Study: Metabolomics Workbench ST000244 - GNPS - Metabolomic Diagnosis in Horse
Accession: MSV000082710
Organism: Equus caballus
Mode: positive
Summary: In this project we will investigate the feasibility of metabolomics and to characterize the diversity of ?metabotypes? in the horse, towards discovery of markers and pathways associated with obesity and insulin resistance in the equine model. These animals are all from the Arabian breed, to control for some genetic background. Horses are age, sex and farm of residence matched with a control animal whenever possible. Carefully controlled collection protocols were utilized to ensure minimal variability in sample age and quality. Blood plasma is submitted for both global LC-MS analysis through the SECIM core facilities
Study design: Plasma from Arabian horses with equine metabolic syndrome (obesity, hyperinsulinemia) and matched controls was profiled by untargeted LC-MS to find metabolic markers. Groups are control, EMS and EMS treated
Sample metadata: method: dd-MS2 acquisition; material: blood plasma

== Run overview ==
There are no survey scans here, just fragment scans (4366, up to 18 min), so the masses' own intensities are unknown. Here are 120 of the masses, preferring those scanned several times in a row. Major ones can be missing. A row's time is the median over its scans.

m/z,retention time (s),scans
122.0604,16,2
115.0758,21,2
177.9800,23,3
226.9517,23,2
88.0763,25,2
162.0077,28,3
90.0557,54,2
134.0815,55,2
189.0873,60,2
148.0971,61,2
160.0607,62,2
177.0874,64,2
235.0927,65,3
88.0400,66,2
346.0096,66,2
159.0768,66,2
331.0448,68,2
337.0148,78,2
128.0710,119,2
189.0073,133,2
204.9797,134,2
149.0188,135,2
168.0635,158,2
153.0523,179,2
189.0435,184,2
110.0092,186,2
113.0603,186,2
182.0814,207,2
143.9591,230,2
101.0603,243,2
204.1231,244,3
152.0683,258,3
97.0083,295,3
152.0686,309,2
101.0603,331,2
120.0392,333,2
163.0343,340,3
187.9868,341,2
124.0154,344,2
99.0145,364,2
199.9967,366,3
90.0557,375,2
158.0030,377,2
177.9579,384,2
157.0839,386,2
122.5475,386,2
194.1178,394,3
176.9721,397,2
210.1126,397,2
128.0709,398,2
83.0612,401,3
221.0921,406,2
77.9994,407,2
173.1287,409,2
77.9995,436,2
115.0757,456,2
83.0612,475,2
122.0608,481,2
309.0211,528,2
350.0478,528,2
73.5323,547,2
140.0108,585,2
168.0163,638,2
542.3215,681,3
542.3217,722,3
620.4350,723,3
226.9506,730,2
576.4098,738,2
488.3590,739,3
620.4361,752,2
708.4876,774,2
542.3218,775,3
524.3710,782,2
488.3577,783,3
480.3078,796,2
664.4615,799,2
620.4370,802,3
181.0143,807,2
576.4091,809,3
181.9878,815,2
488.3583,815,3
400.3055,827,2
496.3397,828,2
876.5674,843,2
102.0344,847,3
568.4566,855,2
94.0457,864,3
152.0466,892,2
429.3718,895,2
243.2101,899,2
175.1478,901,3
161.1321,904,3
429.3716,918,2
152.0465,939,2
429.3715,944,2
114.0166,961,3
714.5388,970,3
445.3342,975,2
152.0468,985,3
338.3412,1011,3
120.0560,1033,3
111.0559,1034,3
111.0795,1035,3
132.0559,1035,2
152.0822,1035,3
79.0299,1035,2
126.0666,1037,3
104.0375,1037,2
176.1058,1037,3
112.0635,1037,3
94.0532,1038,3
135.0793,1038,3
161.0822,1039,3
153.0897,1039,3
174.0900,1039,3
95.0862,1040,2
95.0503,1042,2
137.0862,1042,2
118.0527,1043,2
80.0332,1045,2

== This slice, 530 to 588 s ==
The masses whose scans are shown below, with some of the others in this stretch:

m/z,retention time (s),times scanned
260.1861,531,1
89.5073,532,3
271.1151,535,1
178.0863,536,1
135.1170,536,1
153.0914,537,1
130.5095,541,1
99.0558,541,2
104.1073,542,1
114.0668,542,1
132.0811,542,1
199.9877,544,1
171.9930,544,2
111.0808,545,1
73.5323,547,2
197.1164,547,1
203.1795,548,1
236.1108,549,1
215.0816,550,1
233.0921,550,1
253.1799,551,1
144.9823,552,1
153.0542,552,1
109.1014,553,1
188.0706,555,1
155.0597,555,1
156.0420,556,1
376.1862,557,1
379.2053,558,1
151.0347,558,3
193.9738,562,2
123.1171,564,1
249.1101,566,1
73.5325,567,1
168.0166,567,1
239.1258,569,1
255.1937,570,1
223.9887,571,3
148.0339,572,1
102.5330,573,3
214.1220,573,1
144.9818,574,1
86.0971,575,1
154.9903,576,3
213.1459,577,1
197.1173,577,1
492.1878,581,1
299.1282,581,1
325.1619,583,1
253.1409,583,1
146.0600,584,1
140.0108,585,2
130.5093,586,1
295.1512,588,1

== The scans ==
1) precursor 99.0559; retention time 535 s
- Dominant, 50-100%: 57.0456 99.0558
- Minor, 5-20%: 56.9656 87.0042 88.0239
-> C4H7N2O+; most likely C4H6N2O as [M+H]+. No structure assigned. Estimated probability 0.95.
Candidates for C4H6N2O [M+H]+, with the chance of each:
- 3,5-dimethyl-1,2,4-oxadiazole, Cc1noc(C)n1: 12%
- none of these: 88%
Fragment ions:
- 99.0558 C4H7N2O+ precursor
- 57.0456 C2H5N2+ (loss of C2H2O)

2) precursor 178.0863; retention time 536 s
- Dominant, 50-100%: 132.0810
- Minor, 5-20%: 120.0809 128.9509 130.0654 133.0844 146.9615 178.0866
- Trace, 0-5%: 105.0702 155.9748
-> C10H12NO2+; most likely C10H11NO2 as [M+H]+. No structure assigned. Estimated probability 0.94.
Candidates for C10H11NO2 [M+H]+, with the chance of each:
- 1,2,3,4-tetrahydroquinoline-2-carboxylic acid, O=C(O)C1CCc2ccccc2N1: 44%
- 1,2,3,4-tetrahydroquinolin-2-yl formate, O=COC1CCc2ccccc2N1: 4%
- none of these: 52%
Fragment ions:
- 178.0866 C10H12NO2+ precursor
- 132.0810 C9H10N+ (loss of CH2O2)
- 130.0654 C9H8N+ (loss of CH4O2)
- 120.0809 C8H10N+ (loss of C2H2O2)
- 105.0702 C8H9+ (loss of C2H3NO2)

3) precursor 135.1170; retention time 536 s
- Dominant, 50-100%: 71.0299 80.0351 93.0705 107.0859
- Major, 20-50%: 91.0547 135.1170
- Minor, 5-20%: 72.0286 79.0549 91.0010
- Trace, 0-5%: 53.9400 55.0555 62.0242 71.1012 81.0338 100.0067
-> Ion formula C10H15+; adduct and structure open. Much of the strong signal is not assigned to this ion.

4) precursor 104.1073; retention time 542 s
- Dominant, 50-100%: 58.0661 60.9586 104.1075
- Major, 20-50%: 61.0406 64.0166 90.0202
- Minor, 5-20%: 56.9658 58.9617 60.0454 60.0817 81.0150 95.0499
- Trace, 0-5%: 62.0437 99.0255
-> C5H14NO+; most likely C5H14NO as [M]+. No structure assigned.

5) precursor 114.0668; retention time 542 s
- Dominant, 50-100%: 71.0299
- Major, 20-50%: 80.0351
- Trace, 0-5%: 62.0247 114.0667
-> Best ion formula, uncertain: C4H8N3O+. Much of the strong signal is not assigned to this ion.

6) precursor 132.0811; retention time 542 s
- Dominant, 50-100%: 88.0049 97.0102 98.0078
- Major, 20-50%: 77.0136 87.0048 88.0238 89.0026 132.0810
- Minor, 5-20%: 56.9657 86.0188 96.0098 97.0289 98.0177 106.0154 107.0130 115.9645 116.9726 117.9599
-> Best ion formula, uncertain: C9H10N+. This spectrum alone may not be enough to confirm it. Much of the strong signal is not assigned to this ion.

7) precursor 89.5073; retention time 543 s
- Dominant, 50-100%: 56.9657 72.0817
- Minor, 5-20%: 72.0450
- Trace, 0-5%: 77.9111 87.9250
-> No confident match or formula.

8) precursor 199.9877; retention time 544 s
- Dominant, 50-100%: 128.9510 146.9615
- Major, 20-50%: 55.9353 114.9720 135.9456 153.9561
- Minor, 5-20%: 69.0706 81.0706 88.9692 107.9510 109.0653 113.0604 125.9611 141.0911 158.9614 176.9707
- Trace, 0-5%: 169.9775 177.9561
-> Likely inorganic or metal-containing ion. Estimated probability 0.80.

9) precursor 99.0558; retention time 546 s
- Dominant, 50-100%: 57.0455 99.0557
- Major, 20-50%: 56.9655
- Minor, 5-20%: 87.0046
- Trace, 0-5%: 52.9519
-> C4H7N2O+; most likely C4H6N2O as [M+H]+. No structure assigned. Estimated probability 0.95.
Candidates for C4H6N2O [M+H]+, with the chance of each:
- 3,5-dimethyl-1,2,4-oxadiazole, Cc1noc(C)n1: 12%
- none of these: 88%
Fragment ions:
- 99.0557 C4H7N2O+ precursor
- 57.0455 C2H5N2+ (loss of C2H2O)

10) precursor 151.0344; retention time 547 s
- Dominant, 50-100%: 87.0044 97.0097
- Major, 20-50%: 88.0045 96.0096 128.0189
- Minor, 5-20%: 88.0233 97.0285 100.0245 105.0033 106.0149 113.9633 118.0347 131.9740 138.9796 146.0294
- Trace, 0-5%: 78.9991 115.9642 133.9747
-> Reads as magnesium adduct ion (MgC5H7N2O2+). Estimated probability 0.64.

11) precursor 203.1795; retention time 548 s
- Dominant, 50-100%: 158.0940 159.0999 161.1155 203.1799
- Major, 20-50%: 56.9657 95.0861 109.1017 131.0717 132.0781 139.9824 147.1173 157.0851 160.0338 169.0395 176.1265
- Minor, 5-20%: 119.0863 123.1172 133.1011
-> Ion formula C15H23+; adduct and structure open. Much of the strong signal is not assigned to this ion.

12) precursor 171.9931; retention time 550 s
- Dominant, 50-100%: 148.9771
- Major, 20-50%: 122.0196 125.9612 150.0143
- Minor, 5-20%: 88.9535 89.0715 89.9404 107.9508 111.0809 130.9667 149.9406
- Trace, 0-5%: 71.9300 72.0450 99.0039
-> Likely inorganic or metal-containing ion. Estimated probability 0.80.

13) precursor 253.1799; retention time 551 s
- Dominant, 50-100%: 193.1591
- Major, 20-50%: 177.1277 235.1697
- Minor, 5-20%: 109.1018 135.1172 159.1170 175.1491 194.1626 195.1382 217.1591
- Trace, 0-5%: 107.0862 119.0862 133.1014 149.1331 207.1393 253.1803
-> C15H25O3+; most likely C15H24O3 as [M+H]+. No structure assigned. Estimated probability 0.92.
Fragment ions:
- 253.1803 C15H25O3+ precursor
- 235.1697 C15H23O2+ (loss of H2O)
- 217.1591 C15H21O+ (loss of 2 H2O)
- 195.1382 C12H19O2+ (loss of C3H6O)
- 193.1591 C13H21O+ (loss of C2H4O2)
- 177.1277 C12H17O+ (loss of C3H8O2)
- 175.1491 C13H19+ (loss of C2H6O3)
- 159.1170 C12H15+
- 135.1172 C10H15+
- 109.1018 C8H13+

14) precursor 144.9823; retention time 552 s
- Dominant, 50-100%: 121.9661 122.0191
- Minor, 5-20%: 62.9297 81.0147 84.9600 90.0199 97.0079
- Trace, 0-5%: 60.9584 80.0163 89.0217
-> Likely inorganic or metal-containing ion. Estimated probability 0.80.

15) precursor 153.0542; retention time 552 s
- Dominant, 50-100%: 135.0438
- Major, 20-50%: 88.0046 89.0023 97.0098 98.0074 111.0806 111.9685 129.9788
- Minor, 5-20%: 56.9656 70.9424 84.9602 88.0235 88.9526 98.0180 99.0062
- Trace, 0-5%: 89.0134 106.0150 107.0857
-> C8H9O3+; most likely C8H8O3 as [M+H]+. No structure assigned. Much of the strong signal is not assigned to this ion.

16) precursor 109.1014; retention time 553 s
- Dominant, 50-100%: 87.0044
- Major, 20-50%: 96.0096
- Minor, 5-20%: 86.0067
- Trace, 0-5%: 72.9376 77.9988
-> Best ion formula, uncertain: C8H13+. May be an in-source fragment. Much of the strong signal is not assigned to this ion.

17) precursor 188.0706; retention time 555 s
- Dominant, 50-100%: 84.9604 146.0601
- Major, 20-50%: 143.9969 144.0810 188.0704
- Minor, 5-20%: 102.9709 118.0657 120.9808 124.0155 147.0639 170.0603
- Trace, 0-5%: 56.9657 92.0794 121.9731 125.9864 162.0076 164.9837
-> Ion formula C11H10NO2+; adduct and structure open. Estimated probability 0.98.
Fragment ions:
- 188.0704 C11H10NO2+ precursor
- 170.0603 C11H8NO+ (loss of H2O)
- 146.0601 C9H8NO+ (loss of C2H2O)
- 144.0810 C10H10N+ (loss of CO2)
- 118.0657 C8H8N+ (loss of C3H2O2)

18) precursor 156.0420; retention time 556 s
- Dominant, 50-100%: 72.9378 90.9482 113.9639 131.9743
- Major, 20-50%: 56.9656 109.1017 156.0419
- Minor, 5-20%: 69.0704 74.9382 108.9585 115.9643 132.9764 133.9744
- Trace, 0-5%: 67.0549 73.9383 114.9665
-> No annotation.

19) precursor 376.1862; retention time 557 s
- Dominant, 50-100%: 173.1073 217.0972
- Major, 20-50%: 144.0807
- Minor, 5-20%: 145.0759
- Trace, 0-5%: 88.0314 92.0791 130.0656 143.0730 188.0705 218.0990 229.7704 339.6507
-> C19H26N3O5+; most likely C19H25N3O5 as [M+H]+. No structure assigned. Estimated probability 0.74.
Candidates for C19H25N3O5 [M+H]+, with the chance of each:
- CC(C)CC(NC(=O)C(Cc1c[nH]c2ccccc12)N(C)C(=O)O)C(=O)O: 10%
- none of these: 90%
Fragment ions:
- 217.0972 C12H13N2O2+
- 173.1073 C11H13N2+
- 145.0759 C9H9N2+
- 144.0807 C10H10N+

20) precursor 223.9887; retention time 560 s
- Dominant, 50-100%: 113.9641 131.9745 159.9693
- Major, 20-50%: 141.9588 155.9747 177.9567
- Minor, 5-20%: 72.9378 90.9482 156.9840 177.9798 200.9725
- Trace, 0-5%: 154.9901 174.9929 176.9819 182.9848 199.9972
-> Likely inorganic or metal-containing ion. Estimated probability 0.80.

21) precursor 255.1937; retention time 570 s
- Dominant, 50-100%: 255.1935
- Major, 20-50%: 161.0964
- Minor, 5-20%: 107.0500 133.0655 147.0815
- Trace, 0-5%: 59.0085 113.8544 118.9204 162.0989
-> Ranked ion formulas (unconfirmed): C15H27O3+, score 0.09.

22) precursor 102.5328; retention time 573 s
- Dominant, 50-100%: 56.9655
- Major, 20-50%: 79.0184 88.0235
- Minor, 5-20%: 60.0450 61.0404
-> Unassigned.

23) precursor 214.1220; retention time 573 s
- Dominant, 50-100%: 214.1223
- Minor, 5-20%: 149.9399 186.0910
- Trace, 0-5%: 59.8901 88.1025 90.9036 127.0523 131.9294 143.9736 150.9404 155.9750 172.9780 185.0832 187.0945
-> Ion formula C14H16NO+; adduct and structure open. Estimated probability 0.98.
Fragment ions:
- 214.1223 C14H16NO+ precursor
- 186.0910 C12H12NO+ (loss of C2H4)
- 185.0832 C12H11NO+•

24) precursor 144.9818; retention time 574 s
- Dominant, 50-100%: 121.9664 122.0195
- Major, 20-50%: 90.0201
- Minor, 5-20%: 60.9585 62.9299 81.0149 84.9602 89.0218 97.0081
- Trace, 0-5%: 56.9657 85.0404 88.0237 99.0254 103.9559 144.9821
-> Likely inorganic or metal-containing ion. Estimated probability 0.80.

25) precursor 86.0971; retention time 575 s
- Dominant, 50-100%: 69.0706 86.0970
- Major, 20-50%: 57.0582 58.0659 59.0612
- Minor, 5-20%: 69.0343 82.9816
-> C5H12N+; most likely C5H11N as [M+H]+. No structure assigned. Estimated probability 0.79.
Fragment ions:
- 86.0970 C5H12N+ precursor
- 69.0706 C5H9+ (loss of NH3)
- 58.0659 C3H8N+ (loss of C2H4)

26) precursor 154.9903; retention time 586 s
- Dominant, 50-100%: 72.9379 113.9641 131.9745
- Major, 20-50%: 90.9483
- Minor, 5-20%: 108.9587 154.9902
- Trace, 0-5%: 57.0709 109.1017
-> Likely inorganic or metal-containing ion. Estimated probability 0.80.

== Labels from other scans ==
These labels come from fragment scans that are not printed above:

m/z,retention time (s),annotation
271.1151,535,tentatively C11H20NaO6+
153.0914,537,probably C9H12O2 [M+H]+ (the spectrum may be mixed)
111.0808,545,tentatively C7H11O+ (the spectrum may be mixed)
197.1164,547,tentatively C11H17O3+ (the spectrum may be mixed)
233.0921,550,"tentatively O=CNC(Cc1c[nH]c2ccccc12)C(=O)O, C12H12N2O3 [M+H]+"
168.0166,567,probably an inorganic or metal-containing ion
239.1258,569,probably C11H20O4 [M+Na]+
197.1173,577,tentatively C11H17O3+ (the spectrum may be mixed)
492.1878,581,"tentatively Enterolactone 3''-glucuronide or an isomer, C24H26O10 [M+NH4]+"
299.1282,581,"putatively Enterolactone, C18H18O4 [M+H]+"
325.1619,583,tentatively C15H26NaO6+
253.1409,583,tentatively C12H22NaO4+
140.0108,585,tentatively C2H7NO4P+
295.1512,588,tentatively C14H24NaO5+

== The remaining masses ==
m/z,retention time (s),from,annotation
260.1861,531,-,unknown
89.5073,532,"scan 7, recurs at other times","unknown (perhaps background, or a peak's tail)"
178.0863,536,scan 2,probably C10H11NO2 [M+H]+
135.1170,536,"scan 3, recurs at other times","probably C10H15+ (the spectrum may be mixed) (perhaps background, or a peak's tail)"
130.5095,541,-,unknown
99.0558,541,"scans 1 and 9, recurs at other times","probably C4H6N2O [M+H]+ (perhaps background, or a peak's tail)"
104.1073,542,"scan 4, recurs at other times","probably C5H14NO [M]+ (perhaps background, or a peak's tail)"
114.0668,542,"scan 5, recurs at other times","tentatively C4H8N3O+ (the spectrum may be mixed) (perhaps background, or a peak's tail)"
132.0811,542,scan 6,tentatively C9H10N+ (the spectrum may be mixed)
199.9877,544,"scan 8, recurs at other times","probably an inorganic or metal-containing ion (perhaps background, or a peak's tail)"
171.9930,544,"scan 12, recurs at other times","probably an inorganic or metal-containing ion (perhaps background, or a peak's tail)"
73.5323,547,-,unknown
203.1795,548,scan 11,probably C15H23+ (the spectrum may be mixed)
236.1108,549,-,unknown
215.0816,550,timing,probably [M+H-H2O]+ of the molecule that gives 233.0921 (tentatively O=CNC(Cc1c[nH]c2ccccc12)C(=O)O)
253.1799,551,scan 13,probably C15H24O3 [M+H]+
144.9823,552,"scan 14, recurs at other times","probably an inorganic or metal-containing ion (perhaps background, or a peak's tail)"
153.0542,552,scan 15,probably C8H8O3 [M+H]+ (the spectrum may be mixed)
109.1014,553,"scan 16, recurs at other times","tentatively C8H13+ (the spectrum may be mixed) (perhaps background, or a peak's tail)"
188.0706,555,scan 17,C11H10NO2+
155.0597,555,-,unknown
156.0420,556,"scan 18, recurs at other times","unknown (perhaps background, or a peak's tail)"
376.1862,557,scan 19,probably C19H25N3O5 [M+H]+
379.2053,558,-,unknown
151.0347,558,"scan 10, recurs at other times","probably a magnesium adduct ion (perhaps background, or a peak's tail)"
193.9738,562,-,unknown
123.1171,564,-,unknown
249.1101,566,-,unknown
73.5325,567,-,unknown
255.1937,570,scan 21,unknown
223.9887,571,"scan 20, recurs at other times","probably an inorganic or metal-containing ion (perhaps background, or a peak's tail)"
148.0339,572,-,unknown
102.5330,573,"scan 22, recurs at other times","unknown (perhaps background, or a peak's tail)"
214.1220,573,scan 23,C14H16NO+
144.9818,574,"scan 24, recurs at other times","probably an inorganic or metal-containing ion (perhaps background, or a peak's tail)"
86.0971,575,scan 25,probably C5H11N [M+H]+
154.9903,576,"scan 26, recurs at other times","probably an inorganic or metal-containing ion (perhaps background, or a peak's tail)"
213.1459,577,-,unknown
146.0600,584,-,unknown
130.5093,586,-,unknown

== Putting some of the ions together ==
- At 550 s, 2 masses probably come from one molecule, tentatively O=CNC(Cc1c[nH]c2ccccc12)C(=O)O (C12H12N2O3): 233.0921 [M+H]+ and 215.0816 [M+H-H2O]+.